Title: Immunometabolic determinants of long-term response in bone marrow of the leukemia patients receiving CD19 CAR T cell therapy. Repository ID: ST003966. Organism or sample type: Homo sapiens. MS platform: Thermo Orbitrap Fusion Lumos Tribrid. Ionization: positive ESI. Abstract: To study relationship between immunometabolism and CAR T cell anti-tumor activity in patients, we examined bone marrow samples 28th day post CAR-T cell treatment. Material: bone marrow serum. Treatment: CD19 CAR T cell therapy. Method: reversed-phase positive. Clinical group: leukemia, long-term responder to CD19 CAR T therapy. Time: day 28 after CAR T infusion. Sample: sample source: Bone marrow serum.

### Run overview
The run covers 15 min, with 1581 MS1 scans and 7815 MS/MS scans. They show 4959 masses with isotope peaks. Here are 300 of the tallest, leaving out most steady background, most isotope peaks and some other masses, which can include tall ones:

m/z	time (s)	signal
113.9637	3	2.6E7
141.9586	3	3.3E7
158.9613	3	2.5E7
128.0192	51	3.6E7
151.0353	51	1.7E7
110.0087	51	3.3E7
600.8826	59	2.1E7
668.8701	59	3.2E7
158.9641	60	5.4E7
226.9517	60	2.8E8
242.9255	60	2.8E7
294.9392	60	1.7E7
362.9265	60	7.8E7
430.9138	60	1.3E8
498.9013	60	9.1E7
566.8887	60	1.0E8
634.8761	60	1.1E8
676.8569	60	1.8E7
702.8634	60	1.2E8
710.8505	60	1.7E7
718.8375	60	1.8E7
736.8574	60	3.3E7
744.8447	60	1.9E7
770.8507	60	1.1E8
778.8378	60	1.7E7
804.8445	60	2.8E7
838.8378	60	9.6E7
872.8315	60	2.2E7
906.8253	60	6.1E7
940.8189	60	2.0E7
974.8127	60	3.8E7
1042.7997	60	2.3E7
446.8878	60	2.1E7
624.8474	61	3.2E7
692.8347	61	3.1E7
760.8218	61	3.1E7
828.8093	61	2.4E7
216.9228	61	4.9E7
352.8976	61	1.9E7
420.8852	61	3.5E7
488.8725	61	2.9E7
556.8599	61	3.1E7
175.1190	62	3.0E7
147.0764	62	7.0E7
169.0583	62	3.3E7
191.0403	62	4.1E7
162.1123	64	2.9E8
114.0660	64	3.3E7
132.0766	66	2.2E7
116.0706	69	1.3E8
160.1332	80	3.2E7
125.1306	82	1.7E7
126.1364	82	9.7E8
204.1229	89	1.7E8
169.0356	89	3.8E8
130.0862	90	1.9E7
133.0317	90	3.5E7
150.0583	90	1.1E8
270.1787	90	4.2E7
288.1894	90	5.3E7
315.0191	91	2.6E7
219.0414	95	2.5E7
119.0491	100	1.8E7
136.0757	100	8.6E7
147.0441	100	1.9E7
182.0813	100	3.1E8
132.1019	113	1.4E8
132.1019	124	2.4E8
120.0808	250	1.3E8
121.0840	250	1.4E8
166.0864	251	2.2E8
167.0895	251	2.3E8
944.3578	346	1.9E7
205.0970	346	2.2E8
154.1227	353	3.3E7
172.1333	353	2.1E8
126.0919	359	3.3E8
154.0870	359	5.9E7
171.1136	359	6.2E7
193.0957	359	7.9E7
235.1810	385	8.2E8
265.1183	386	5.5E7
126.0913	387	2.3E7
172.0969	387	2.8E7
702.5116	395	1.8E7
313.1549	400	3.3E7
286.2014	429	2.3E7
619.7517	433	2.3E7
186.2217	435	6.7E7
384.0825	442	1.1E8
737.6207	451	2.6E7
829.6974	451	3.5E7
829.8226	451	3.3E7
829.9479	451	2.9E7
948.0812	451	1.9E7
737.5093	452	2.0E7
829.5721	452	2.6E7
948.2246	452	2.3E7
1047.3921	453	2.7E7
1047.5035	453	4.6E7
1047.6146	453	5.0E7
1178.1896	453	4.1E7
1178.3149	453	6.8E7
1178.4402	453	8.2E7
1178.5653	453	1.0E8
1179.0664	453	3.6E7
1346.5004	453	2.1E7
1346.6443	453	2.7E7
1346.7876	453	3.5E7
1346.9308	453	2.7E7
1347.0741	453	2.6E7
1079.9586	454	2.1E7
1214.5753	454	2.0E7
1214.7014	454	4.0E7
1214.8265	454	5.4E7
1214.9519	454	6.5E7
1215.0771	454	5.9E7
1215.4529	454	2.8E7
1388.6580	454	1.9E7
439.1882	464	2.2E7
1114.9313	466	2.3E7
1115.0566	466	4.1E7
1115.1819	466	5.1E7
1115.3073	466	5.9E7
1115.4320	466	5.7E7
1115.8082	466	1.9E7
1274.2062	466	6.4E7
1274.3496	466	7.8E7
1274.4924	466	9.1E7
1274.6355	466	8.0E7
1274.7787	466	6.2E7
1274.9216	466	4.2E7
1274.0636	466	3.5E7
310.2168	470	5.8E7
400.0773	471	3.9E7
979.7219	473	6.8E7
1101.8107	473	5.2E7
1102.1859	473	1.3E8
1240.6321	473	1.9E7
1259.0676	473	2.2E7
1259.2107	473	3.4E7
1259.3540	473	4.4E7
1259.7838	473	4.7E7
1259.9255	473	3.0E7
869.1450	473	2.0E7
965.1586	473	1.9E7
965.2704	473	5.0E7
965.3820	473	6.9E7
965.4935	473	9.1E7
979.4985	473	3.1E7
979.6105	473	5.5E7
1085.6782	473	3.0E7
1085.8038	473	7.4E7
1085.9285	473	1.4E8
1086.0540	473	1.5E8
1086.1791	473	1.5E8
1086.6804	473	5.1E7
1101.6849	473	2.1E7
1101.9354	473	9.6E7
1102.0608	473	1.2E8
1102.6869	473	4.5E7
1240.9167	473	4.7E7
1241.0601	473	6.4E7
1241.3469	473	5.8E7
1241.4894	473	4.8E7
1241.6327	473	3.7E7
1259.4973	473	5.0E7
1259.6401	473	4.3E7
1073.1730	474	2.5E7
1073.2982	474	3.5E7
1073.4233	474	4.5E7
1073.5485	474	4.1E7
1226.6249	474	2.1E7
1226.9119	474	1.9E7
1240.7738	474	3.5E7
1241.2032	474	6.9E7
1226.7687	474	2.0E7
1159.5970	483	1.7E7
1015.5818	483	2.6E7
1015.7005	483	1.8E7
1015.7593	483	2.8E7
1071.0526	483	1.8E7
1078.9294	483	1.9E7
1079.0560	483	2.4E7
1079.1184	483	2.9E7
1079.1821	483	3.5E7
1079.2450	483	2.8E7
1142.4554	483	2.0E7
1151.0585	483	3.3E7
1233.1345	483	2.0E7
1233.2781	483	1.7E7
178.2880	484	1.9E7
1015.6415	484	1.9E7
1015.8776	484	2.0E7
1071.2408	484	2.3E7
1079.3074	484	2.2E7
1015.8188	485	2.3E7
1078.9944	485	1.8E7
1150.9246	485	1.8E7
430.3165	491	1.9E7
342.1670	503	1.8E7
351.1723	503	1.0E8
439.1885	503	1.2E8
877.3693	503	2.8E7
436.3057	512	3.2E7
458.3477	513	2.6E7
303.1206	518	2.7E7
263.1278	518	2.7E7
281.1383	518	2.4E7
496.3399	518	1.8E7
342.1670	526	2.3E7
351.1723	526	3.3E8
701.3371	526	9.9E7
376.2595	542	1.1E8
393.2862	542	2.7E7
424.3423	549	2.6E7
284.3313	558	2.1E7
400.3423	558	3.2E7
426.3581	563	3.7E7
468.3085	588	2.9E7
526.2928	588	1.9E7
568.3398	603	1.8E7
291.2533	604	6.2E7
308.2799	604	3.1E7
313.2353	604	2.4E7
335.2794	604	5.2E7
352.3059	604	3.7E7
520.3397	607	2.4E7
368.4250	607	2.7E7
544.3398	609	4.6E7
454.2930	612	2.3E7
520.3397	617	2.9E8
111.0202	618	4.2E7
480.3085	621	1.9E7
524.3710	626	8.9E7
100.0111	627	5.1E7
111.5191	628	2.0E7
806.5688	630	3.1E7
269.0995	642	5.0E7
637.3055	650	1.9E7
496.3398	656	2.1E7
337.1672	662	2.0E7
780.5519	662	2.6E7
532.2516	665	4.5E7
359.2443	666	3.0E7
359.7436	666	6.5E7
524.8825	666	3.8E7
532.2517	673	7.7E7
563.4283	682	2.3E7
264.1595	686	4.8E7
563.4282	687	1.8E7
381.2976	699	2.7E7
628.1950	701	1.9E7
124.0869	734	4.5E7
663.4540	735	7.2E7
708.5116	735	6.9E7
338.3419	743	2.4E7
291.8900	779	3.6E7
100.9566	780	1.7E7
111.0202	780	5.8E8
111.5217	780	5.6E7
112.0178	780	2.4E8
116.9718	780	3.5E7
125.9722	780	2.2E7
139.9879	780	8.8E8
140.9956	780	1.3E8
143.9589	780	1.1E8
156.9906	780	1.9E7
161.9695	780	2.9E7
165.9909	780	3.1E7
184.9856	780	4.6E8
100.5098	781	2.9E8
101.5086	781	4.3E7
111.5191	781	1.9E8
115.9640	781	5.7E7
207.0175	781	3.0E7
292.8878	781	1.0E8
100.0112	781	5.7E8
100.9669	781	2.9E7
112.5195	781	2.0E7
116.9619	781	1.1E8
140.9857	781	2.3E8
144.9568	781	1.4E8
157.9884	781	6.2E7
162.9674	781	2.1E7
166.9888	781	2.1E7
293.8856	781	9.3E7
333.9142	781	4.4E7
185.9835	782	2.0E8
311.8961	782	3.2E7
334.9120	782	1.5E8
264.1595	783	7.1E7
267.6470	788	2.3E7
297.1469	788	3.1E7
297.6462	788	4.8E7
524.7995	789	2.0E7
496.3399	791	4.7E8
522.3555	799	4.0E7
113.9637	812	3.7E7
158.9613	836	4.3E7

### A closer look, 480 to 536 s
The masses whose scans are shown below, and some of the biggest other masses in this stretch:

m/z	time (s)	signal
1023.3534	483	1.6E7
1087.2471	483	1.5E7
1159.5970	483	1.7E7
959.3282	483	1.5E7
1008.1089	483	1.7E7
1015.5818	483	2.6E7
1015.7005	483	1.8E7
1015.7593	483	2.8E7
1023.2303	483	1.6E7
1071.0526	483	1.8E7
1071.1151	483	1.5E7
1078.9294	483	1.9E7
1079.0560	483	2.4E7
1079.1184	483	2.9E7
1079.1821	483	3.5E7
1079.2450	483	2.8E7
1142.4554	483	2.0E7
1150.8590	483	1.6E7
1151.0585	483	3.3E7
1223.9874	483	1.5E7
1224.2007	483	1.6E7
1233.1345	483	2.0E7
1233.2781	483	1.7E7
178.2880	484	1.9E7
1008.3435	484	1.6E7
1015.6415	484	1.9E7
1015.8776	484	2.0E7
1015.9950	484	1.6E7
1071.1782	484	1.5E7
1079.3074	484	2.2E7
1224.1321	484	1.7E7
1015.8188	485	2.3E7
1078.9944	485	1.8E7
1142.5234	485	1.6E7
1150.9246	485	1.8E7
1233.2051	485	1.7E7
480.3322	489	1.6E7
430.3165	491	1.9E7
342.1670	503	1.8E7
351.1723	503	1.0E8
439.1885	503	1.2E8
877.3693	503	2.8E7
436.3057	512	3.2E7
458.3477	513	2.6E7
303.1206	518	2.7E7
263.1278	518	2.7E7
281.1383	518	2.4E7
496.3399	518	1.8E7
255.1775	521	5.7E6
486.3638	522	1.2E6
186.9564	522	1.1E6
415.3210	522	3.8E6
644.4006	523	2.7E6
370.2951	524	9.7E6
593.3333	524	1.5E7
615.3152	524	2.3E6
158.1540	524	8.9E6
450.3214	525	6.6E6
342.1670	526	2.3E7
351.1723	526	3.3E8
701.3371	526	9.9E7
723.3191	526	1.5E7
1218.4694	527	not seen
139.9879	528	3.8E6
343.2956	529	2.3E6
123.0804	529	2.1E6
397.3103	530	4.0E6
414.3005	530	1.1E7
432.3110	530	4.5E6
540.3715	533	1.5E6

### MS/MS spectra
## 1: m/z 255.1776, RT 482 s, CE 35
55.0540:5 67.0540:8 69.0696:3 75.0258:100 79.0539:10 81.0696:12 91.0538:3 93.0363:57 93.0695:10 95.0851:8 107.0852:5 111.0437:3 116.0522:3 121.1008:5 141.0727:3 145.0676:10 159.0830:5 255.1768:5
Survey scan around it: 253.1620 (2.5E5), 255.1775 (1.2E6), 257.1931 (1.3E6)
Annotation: Formula candidates: C15H27OS+, score 0.73. Under C15H27OS+: assigned ions: 159.0830 C8H15OS+, 145.0676 C7H13OS+, 121.1008 C9H13+, 107.0852 C8H11+, 95.0851 C7H11+, 93.0695 C7H9+, 93.0363 C3H9OS+, 81.0696 C6H9+, 79.0539 C6H7+, 75.0258 C3H7S+, 67.0540 C5H7+, 55.0540 C4H7+. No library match.

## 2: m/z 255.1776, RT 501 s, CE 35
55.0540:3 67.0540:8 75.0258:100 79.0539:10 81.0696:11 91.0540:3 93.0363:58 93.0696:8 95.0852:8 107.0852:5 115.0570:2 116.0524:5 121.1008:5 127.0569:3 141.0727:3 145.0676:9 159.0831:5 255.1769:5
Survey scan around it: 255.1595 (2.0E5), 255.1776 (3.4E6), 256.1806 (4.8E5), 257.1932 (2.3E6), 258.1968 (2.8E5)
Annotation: Formula candidates: C15H27OS+, score 0.74. Under C15H27OS+: peaks explained: 159.0831 C8H15OS+, 145.0676 C7H13OS+, 121.1008 C9H13+, 107.0852 C8H11+, 95.0852 C7H11+, 93.0696 C7H9+, 93.0363 C3H9OS+, 81.0696 C6H9+, 79.0539 C6H7+, 75.0258 C3H7S+, 67.0540 C5H7+. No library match.

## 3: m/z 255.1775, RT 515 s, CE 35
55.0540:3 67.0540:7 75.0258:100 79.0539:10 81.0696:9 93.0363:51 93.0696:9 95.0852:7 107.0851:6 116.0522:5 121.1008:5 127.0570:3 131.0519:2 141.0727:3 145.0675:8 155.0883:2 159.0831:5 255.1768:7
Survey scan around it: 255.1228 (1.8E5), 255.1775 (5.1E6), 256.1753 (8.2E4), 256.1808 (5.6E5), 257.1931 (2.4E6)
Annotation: Formula candidates: C15H27OS+, score 0.80. Under C15H27OS+: fragment formulas: 159.0831 C8H15OS+, 145.0675 C7H13OS+, 121.1008 C9H13+, 107.0851 C8H11+, 95.0852 C7H11+, 93.0696 C7H9+, 93.0363 C3H9OS+, 81.0696 C6H9+, 79.0539 C6H7+, 75.0258 C3H7S+, 67.0540 C5H7+. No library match.

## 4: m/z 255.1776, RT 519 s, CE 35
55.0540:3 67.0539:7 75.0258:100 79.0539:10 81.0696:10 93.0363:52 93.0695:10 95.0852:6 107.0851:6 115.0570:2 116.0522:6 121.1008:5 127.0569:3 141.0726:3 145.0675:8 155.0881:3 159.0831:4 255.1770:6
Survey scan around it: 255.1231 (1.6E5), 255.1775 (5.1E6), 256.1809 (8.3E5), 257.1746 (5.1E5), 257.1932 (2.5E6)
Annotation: Formula candidates: C15H27OS+, score 0.87. Under C15H27OS+: assigned product ions: 159.0831 C8H15OS+, 145.0675 C7H13OS+, 121.1008 C9H13+, 107.0851 C8H11+, 95.0852 C7H11+, 93.0695 C7H9+, 93.0363 C3H9OS+, 81.0696 C6H9+, 79.0539 C6H7+, 75.0258 C3H7S+, 67.0539 C5H7+. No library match.

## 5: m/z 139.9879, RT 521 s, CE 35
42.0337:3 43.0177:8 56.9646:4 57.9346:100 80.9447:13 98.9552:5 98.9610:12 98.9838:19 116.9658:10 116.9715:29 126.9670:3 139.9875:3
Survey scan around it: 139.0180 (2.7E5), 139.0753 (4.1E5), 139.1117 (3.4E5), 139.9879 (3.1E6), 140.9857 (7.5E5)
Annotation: Likely inorganic or metal-containing ion. Confidence 0.80.

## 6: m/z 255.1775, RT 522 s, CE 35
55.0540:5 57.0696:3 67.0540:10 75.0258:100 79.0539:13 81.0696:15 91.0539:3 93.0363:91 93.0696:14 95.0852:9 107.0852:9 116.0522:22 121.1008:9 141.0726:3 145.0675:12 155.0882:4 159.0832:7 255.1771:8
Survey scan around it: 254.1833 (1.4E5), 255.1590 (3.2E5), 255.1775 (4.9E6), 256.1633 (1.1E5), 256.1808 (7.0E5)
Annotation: Formula candidates: C15H27OS+, score 0.89. Under C15H27OS+: assigned product ions: 159.0832 C8H15OS+, 145.0675 C7H13OS+, 121.1008 C9H13+, 107.0852 C8H11+, 95.0852 C7H11+, 93.0696 C7H9+, 93.0363 C3H9OS+, 81.0696 C6H9+, 79.0539 C6H7+, 75.0258 C3H7S+, 67.0540 C5H7+, 55.0540 C4H7+. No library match.

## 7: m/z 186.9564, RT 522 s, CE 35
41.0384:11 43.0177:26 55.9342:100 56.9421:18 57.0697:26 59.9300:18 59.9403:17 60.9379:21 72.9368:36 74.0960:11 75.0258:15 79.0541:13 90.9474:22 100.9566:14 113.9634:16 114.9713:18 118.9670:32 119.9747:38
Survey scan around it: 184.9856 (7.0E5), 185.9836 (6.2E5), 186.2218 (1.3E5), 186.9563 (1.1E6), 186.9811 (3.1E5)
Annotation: Likely inorganic or metal-containing ion. Confidence 0.80.

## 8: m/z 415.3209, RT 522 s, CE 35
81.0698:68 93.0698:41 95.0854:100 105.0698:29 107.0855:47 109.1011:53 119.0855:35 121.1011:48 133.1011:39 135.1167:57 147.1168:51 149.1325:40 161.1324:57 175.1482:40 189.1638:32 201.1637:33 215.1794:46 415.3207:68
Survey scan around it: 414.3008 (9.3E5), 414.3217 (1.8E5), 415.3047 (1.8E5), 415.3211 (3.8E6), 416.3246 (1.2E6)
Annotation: Ion formula C27H43O3+; adduct and structure open. Confidence 1.00. Class: Steroids and steroid derivatives.
Fragment ions:
415.3207 = C27H43O3+ precursor
215.1794 = C16H23+
201.1637 = C15H21+
189.1638 = C14H21+
175.1482 = C13H19+
161.1324 = C12H17+
149.1325 = C11H17+
147.1168 = C11H15+
135.1167 = C10H15+
133.1011 = C10H13+
121.1011 = C9H13+
119.0855 = C9H11+
109.1011 = C8H13+
107.0855 = C8H11+
105.0698 = C8H9+
95.0854 = C7H11+
93.0698 = C7H9+
81.0698 = C6H9+

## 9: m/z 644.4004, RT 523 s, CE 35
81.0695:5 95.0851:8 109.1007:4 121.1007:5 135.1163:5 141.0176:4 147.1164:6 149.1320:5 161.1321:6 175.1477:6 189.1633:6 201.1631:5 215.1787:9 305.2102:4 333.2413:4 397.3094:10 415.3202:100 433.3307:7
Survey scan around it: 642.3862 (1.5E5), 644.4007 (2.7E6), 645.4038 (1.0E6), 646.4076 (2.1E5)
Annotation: Ion C33H58NO11+, likely [M+NH4]+ of C33H54O11; structure open. Confidence 0.93. Class: Steroids and steroid derivatives.
Fragment ions:
433.3307 = C27H45O4+
415.3202 = C27H43O3+
333.2413 = C21H33O3+
305.2102 = C19H29O3+
215.1787 = C16H23+
201.1631 = C15H21+
189.1633 = C14H21+
175.1477 = C13H19+
161.1321 = C12H17+
149.1320 = C11H17+
147.1164 = C11H15+
141.0176 = C6H5O4+
135.1163 = C10H15+
121.1007 = C9H13+
109.1007 = C8H13+
95.0851 = C7H11+
81.0695 = C6H9+

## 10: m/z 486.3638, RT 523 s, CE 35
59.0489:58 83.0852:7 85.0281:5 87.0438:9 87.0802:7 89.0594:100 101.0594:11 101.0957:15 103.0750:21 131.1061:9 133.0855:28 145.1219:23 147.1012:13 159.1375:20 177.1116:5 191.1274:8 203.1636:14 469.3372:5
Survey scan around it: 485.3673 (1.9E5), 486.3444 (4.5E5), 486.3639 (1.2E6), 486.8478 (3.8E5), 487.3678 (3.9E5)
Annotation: Ion C23H52NO9+, likely [M+NH4]+ of C23H48O9; structure open. Confidence 0.96. Class: Organooxygen compounds.
Fragment ions:
203.1636 = C11H23O3+
191.1274 = C9H19O4+
177.1116 = C8H17O4+
159.1375 = C9H19O2+
147.1012 = C7H15O3+
145.1219 = C8H17O2+
133.0855 = C6H13O3+
131.1061 = C7H15O2+
103.0750 = C5H11O2+
101.0957 = C6H13O+
101.0594 = C5H9O2+
89.0594 = C4H9O2+
87.0802 = C5H11O+
87.0438 = C4H7O2+
85.0281 = C4H5O2+
83.0852 = C6H11+
59.0489 = C3H7O+

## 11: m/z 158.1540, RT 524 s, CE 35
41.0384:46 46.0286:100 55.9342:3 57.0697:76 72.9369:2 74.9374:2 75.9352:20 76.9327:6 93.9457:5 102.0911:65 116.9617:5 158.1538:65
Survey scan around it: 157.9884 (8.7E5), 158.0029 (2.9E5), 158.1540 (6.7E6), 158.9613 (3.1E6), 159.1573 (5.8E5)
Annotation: Ion C9H20NO+, likely [M+H]+ of C9H19NO; structure open. Confidence 0.98.
Fragment ions:
158.1538 = C9H20NO+ precursor
102.0911 = C5H12NO+ (C4H8 lost)
57.0697 = C4H9+
46.0286 = CH4NO+
41.0384 = C3H5+

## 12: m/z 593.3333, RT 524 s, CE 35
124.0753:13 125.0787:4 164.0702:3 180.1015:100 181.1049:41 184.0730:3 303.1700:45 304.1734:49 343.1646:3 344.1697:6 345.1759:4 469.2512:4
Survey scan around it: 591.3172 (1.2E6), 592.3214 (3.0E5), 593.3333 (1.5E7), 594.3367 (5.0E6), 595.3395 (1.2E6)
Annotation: Tentatively Urobilinogen, CCC1=C(C)C(Cc2[nH]c(Cc3[nH]c(CC4NC(=O)C(C)=C4CC)c(C)c3CCC(=O)O)c(CCC(=O)O)c2C)NC1=O (C33H44N4O6, [M+H]+). Confidence 0.64. Class: Tetrapyrroles and derivatives.
Possible structures for C33H44N4O6 [M+H]+ (probability):
0.64 Urobilinogen, CCC1=C(C)C(Cc2[nH]c(Cc3[nH]c(CC4NC(=O)C(C)=C4CC)c(C)c3CCC(=O)O)c(CCC(=O)O)c2C)NC1=O
0.06 CCC1=C(C)C(Cc2[nH]c(Cc3[nH]c(CC4NC(=O)C(CC)=C4C)c(C)c3CCC(=O)O)c(CCC(=O)O)c2C)NC1=O
0.30 none of these
Fragment ions:
345.1759 = C14H25N4O6+
303.1700 = C17H23N2O3+
180.1015 = C10H14NO2+
124.0753 = C7H10NO+

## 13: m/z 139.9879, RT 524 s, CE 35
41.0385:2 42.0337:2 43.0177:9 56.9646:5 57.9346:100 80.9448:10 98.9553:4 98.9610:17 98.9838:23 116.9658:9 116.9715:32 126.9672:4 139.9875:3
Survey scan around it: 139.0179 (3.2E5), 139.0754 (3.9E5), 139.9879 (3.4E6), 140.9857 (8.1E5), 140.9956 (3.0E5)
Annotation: Likely inorganic or metal-containing ion. Confidence 0.80.

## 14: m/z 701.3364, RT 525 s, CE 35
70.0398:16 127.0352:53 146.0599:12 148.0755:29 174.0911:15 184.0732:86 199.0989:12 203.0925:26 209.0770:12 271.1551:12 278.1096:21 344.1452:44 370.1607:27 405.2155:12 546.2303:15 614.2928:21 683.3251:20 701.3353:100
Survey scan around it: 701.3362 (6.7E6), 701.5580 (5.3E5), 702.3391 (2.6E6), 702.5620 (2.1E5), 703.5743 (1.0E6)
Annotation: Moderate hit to Posaconazole, c1cc(OCC2COC(Cn3cncn3)(c3ccc(F)cc3F)C2)ccc1N1CCN(c2ccc(-n3cnn(C(CC)C(C)O)c3=O)cc2)CC1; C37H42F2N8O4 as [M+H]+. The formula is firmer than the structure.
Fragment ions:
701.3353 = C37H43F2N8O4+ precursor
278.1096 = C14H14F2N3O+

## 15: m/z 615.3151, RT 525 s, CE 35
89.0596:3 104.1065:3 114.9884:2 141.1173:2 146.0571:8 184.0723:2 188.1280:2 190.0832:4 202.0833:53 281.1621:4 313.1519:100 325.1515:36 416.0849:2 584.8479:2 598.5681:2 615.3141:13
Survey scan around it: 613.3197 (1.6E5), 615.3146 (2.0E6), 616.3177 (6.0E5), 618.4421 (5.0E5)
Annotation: Elutes with scan 12, and together they fit one molecule, C33H44N4O6, as [M+H]+ there and [M+Na]+ here. Likely Urobilinogen, CCC1=C(C)C(Cc2[nH]c(Cc3[nH]c(CC4NC(=O)C(C)=C4CC)c(C)c3CCC(=O)O)c(CCC(=O)O)c2C)NC1=O (C33H44N4O6, [M+Na]+). Confidence 0.73. Class: Tetrapyrroles and derivatives.
Possible structures for C33H44N4O6 [M+Na]+ (probability):
0.73 Urobilinogen, CCC1=C(C)C(Cc2[nH]c(Cc3[nH]c(CC4NC(=O)C(C)=C4CC)c(C)c3CCC(=O)O)c(CCC(=O)O)c2C)NC1=O
0.08 CCC1=C(C)C(Cc2[nH]c(Cc3[nH]c(CC4NC(=O)C(CC)=C4C)c(C)c3CCC(=O)O)c(CCC(=O)O)c2C)NC1=O
0.19 none of these
Fragment ions:
615.3141 = C33H44N4NaO6+ precursor
325.1515 = C17H22N2NaO3+
313.1519 = C16H22N2NaO3+
202.0833 = C10H13NNaO2+
146.0571 = C7H9NNaO+

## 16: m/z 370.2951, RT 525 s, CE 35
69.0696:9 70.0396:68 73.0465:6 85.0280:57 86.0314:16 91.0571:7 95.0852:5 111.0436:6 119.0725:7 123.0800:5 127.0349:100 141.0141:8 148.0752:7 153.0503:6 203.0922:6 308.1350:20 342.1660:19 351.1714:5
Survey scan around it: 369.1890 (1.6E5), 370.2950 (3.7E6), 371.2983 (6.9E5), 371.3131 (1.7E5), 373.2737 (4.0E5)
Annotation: Ion formula C21H40NO4+; adduct and structure open. This scan alone may not settle the call. Much of the strong signal is not assigned to this ion.

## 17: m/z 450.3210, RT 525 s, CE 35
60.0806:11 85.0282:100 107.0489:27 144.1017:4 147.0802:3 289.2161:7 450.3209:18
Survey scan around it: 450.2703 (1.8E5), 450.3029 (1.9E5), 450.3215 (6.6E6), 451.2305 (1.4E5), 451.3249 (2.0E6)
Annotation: Lipid: CAR 19:4;O (C26H43NO5, [M+H]+).
Fragment ions:
450.3209 = C26H44NO5+ precursor
289.2161 = C19H29O2+
107.0489 = C7H7O+
85.0282 = C4H5O2+
60.0806 = C3H10N+

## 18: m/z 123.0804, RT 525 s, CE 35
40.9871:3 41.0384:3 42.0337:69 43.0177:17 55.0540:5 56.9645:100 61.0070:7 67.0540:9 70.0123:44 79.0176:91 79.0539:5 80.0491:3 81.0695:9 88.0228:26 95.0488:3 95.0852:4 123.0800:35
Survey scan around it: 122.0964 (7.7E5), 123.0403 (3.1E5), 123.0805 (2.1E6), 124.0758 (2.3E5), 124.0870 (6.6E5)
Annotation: Ion C8H11O+, likely [M+H]+ of C8H10O; structure open. Much of the strong signal is not assigned to this ion.

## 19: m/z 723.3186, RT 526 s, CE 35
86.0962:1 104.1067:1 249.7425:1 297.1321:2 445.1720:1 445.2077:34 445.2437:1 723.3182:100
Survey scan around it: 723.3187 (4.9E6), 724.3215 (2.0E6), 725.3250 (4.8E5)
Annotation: Appears at about the same time as scan 14, and together they fit one molecule, C37H42F2N8O4, as [M+H]+ there and [M+Na]+ here. Tentatively Posaconazole, CCC(C(C)O)n1ncn(-c2ccc(N3CCN(c4ccc(OCC5COC(Cn6cncn6)(c6ccc(F)cc6F)C5)cc4)CC3)cc2)c1=O (C37H42F2N8O4, [M+Na]+). Confidence 0.57.
Possible structures for C37H42F2N8O4 [M+Na]+ (probability):
0.57 Posaconazole, CCC(C(C)O)n1ncn(-c2ccc(N3CCN(c4ccc(OCC5COC(Cn6cncn6)(c6ccc(F)cc6F)C5)cc4)CC3)cc2)c1=O
0.43 none of these

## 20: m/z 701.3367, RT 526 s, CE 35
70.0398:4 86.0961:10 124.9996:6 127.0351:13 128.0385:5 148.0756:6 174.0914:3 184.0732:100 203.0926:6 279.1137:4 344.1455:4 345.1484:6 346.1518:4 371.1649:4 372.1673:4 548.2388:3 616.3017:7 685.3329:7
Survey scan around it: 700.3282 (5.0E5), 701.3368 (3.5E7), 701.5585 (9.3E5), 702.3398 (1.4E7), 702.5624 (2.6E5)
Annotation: Fragments with one fitting formula: 86.0961 C5H12N+. No formula scored well. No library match.

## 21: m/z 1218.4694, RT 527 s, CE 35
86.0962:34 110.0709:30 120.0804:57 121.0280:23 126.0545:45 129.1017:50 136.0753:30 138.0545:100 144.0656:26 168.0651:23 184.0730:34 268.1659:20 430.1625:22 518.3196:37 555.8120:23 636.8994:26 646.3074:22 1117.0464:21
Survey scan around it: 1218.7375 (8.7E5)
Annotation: Fragments with one fitting formula: 168.0651 C8H10NO3+, 144.0656 C6H10NO3+, 138.0545 C7H8NO2+, 136.0753 C8H10NO+, 129.1017 C6H13N2O+, 126.0545 C6H8NO2+, 120.0804 C8H10N+, 110.0709 C5H8N3+, 86.0962 C5H12N+. Often a marker: 136.0753 (tyrosine immonium), 120.0804 (phenylalanine immonium), 110.0709 (histidine immonium); isomers are possible. No formula scored well. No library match.

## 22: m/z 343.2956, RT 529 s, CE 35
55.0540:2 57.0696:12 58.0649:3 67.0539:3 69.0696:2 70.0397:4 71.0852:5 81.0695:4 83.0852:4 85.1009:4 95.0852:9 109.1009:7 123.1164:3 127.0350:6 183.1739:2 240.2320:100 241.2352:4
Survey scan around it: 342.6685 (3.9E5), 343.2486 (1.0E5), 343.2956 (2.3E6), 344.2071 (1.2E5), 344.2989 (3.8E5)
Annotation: Lauramidopropyl betaine, C19H38N2O3, [M+H]+, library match (level 2). SMILES CCCCCCCCCCCC(=O)NCCC[N+](C)(C)CC(=O)[O-] Chain, branch and double-bond positions are not determined. Class: Carboxylic acids and derivatives.
Fragment ions:
240.2320 = C15H30NO+
183.1739 = C12H23O+
109.1009 = C8H13+
95.0852 = C7H11+
85.1009 = C6H13+
83.0852 = C6H11+
81.0695 = C6H9+
71.0852 = C5H11+
67.0539 = C5H7+
58.0649 = C3H8N+
57.0696 = C4H9+

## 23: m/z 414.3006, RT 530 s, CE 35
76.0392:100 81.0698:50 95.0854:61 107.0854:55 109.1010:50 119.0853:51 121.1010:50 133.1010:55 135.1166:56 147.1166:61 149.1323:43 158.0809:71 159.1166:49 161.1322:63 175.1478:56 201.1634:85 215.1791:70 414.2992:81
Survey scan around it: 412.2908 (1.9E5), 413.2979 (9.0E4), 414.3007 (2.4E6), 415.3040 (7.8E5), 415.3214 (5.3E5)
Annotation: Ion formula C26H40NO3+; adduct and structure open. Confidence 1.00. Class: Steroids and steroid derivatives. Possibly formed in the source.
Fragment ions:
414.2992 = C26H40NO3+ precursor
215.1791 = C16H23+
201.1634 = C15H21+
175.1478 = C13H19+
161.1322 = C12H17+
159.1166 = C12H15+
158.0809 = C7H12NO3+
149.1323 = C11H17+
147.1166 = C11H15+
135.1166 = C10H15+
133.1010 = C10H13+
121.1010 = C9H13+
119.0853 = C9H11+
109.1010 = C8H13+
107.0854 = C8H11+
95.0854 = C7H11+
81.0698 = C6H9+
76.0392 = C2H6NO2+

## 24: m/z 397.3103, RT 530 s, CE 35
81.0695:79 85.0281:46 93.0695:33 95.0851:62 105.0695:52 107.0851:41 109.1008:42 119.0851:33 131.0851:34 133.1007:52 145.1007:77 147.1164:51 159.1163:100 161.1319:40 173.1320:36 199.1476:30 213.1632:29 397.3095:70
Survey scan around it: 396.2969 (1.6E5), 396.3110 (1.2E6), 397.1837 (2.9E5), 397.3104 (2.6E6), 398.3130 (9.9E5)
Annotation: Ion formula C27H41O2+; adduct and structure open. Confidence 1.00. Class: Steroids and steroid derivatives.
Fragment ions:
397.3095 = C27H41O2+ precursor
213.1632 = C16H21+
199.1476 = C15H19+
173.1320 = C13H17+
161.1319 = C12H17+
159.1163 = C12H15+
147.1164 = C11H15+
145.1007 = C11H13+
133.1007 = C10H13+
131.0851 = C10H11+
119.0851 = C9H11+
109.1008 = C8H13+
107.0851 = C8H11+
105.0695 = C8H9+
95.0851 = C7H11+
93.0695 = C7H9+
85.0281 = C4H5O2+
81.0695 = C6H9+

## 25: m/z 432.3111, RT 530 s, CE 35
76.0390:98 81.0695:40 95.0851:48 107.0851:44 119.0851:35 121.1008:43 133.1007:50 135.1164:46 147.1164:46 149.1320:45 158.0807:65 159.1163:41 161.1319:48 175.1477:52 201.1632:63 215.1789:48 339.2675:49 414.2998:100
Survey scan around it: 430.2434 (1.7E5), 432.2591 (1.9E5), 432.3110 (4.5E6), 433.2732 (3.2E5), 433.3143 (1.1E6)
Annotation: C26H43NO5, seen as [M+H-H2O]+. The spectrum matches Glycoursodeoxycholic acid, CC(CCC(=O)NCC(=O)O)C1CCC2C3C(O)CC4CC(O)CCC4(C)C3CCC12C (MSI level 2).
Fragment ions:
414.2998 = C26H40NO3+ (H2O lost)
339.2675 = C24H35O+ (C2H7NO3 lost)
215.1789 = C16H23+
201.1632 = C15H21+
175.1477 = C13H19+
161.1319 = C12H17+
159.1163 = C12H15+
158.0807 = C7H12NO3+ (piece *C(C)CCC(=O)NCC(=O)O)
149.1320 = C11H17+
147.1164 = C11H15+
135.1164 = C10H15+
133.1007 = C10H13+
121.1008 = C9H13+
119.0851 = C9H11+
107.0851 = C8H11+
95.0851 = C7H11+
81.0695 = C6H9+
76.0390 = C2H6NO2+

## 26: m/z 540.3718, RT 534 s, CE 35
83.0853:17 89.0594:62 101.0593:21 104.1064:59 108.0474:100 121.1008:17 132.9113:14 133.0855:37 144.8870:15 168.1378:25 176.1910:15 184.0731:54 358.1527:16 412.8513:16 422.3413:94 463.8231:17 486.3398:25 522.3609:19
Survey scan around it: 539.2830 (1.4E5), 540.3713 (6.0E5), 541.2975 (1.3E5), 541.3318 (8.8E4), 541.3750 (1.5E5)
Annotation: Fragments with one fitting formula: 168.1378 C10H18NO+, 133.0855 C6H13O3+, 121.1008 C9H13+, 104.1064 C5H14NO+, 101.0593 C5H9O2+, 89.0594 C4H9O2+, 83.0853 C6H11+. Often a marker: 133.0855 (polyethylene glycol unit), 104.1064 (choline), 89.0594 (polyethylene glycol unit); isomers are possible. No formula scored well. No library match.

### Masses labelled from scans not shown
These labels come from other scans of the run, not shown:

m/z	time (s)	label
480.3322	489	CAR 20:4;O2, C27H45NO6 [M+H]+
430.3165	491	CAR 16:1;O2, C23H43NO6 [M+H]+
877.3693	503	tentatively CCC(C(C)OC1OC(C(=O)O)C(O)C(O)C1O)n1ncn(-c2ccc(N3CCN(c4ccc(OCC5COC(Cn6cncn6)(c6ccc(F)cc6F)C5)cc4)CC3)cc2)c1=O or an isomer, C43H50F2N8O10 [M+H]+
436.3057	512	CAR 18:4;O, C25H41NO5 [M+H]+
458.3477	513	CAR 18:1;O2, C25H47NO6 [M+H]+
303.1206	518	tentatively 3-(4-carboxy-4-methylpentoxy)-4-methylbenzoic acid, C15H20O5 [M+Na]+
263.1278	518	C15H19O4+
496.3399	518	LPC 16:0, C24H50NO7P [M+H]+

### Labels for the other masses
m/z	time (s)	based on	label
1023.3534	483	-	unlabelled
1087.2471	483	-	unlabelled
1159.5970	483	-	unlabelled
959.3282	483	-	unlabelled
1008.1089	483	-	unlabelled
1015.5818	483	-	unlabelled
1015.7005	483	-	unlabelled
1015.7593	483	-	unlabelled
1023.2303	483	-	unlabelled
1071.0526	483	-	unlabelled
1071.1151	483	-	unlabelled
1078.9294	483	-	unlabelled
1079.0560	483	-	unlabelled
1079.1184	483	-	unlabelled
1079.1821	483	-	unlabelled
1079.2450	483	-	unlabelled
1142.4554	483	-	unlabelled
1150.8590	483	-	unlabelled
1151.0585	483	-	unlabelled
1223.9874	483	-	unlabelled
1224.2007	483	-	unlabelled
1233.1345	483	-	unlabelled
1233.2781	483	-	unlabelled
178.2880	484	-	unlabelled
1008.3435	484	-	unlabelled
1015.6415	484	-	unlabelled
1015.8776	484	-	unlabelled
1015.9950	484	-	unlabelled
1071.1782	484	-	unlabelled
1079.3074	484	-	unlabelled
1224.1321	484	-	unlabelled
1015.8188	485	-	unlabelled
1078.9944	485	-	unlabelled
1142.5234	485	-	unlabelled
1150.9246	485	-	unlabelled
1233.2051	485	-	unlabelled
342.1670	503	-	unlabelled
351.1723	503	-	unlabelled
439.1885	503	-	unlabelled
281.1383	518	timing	probably [M+H]+ of the molecule that gives 303.1206 (C15H20O5)
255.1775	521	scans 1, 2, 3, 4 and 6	unlabelled
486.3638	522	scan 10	probably C23H48O9 [M+NH4]+
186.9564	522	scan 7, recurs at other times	probably an inorganic or metal-containing ion (perhaps background, or a peak's tail)
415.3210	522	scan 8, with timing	C27H43O3+, probably an in-source fragment of the molecule that gives 644.4006 (C33H54O11)
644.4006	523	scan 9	probably C33H54O11 [M+NH4]+
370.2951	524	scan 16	probably C21H40NO4+ (the spectrum may be mixed)
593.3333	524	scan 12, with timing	probably [M+H]+ of the molecule that gives 615.3152 (likely Urobilinogen)
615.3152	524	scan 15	likely Urobilinogen, C33H44N4O6 [M+Na]+
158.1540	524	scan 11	probably C9H19NO [M+H]+
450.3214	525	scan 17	CAR 19:4;O, C26H43NO5 [M+H]+
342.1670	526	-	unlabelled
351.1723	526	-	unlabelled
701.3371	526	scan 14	tentatively Posaconazole or an isomer, C37H42F2N8O4 [M+H]+
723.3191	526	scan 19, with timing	probably [M+Na]+ of the molecule that gives 701.3371 (tentatively Posaconazole or an isomer)
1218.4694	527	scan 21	unlabelled
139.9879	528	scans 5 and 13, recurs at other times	probably an inorganic or metal-containing ion (perhaps background, or a peak's tail)
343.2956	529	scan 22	putatively Lauramidopropyl betaine or an isomer, C19H38N2O3 [M+H]+, usually a lab contaminant
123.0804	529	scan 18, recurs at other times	probably C8H10O [M+H]+ (the spectrum may be mixed) (perhaps background, or a peak's tail)
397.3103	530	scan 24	C27H41O2+
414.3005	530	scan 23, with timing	probably [M+H-2H2O]+ of the molecule that gives 432.3110 (putatively Glycoursodeoxycholic acid)
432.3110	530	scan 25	putatively Glycoursodeoxycholic acid, C26H43NO5 [M+H-H2O]+
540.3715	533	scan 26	unlabelled

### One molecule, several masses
- At 518 s, 2 masses probably come from one molecule, tentatively 3-(4-carboxy-4-methylpentoxy)-4-methylbenzoic acid (C15H20O5): 303.1206 [M+Na]+ and 281.1383 [M+H]+.
- At 523 s, 2 masses probably come from one molecule, C33H54O11: 644.4006 [M+NH4]+ and 415.3210 fragment.
- At 524 s, 2 masses probably come from one molecule, likely Urobilinogen (C33H44N4O6): 615.3152 [M+Na]+ and 593.3333 [M+H]+.
- At 526 s, 2 masses probably come from one molecule, tentatively Posaconazole or an isomer (C37H42F2N8O4): 701.3371 [M+H]+ and 723.3191 [M+Na]+.
- At 530 s, 2 masses probably come from one molecule, putatively Glycoursodeoxycholic acid (C26H43NO5): 432.3110 [M+H-H2O]+ and 414.3005 [M+H-2H2O]+.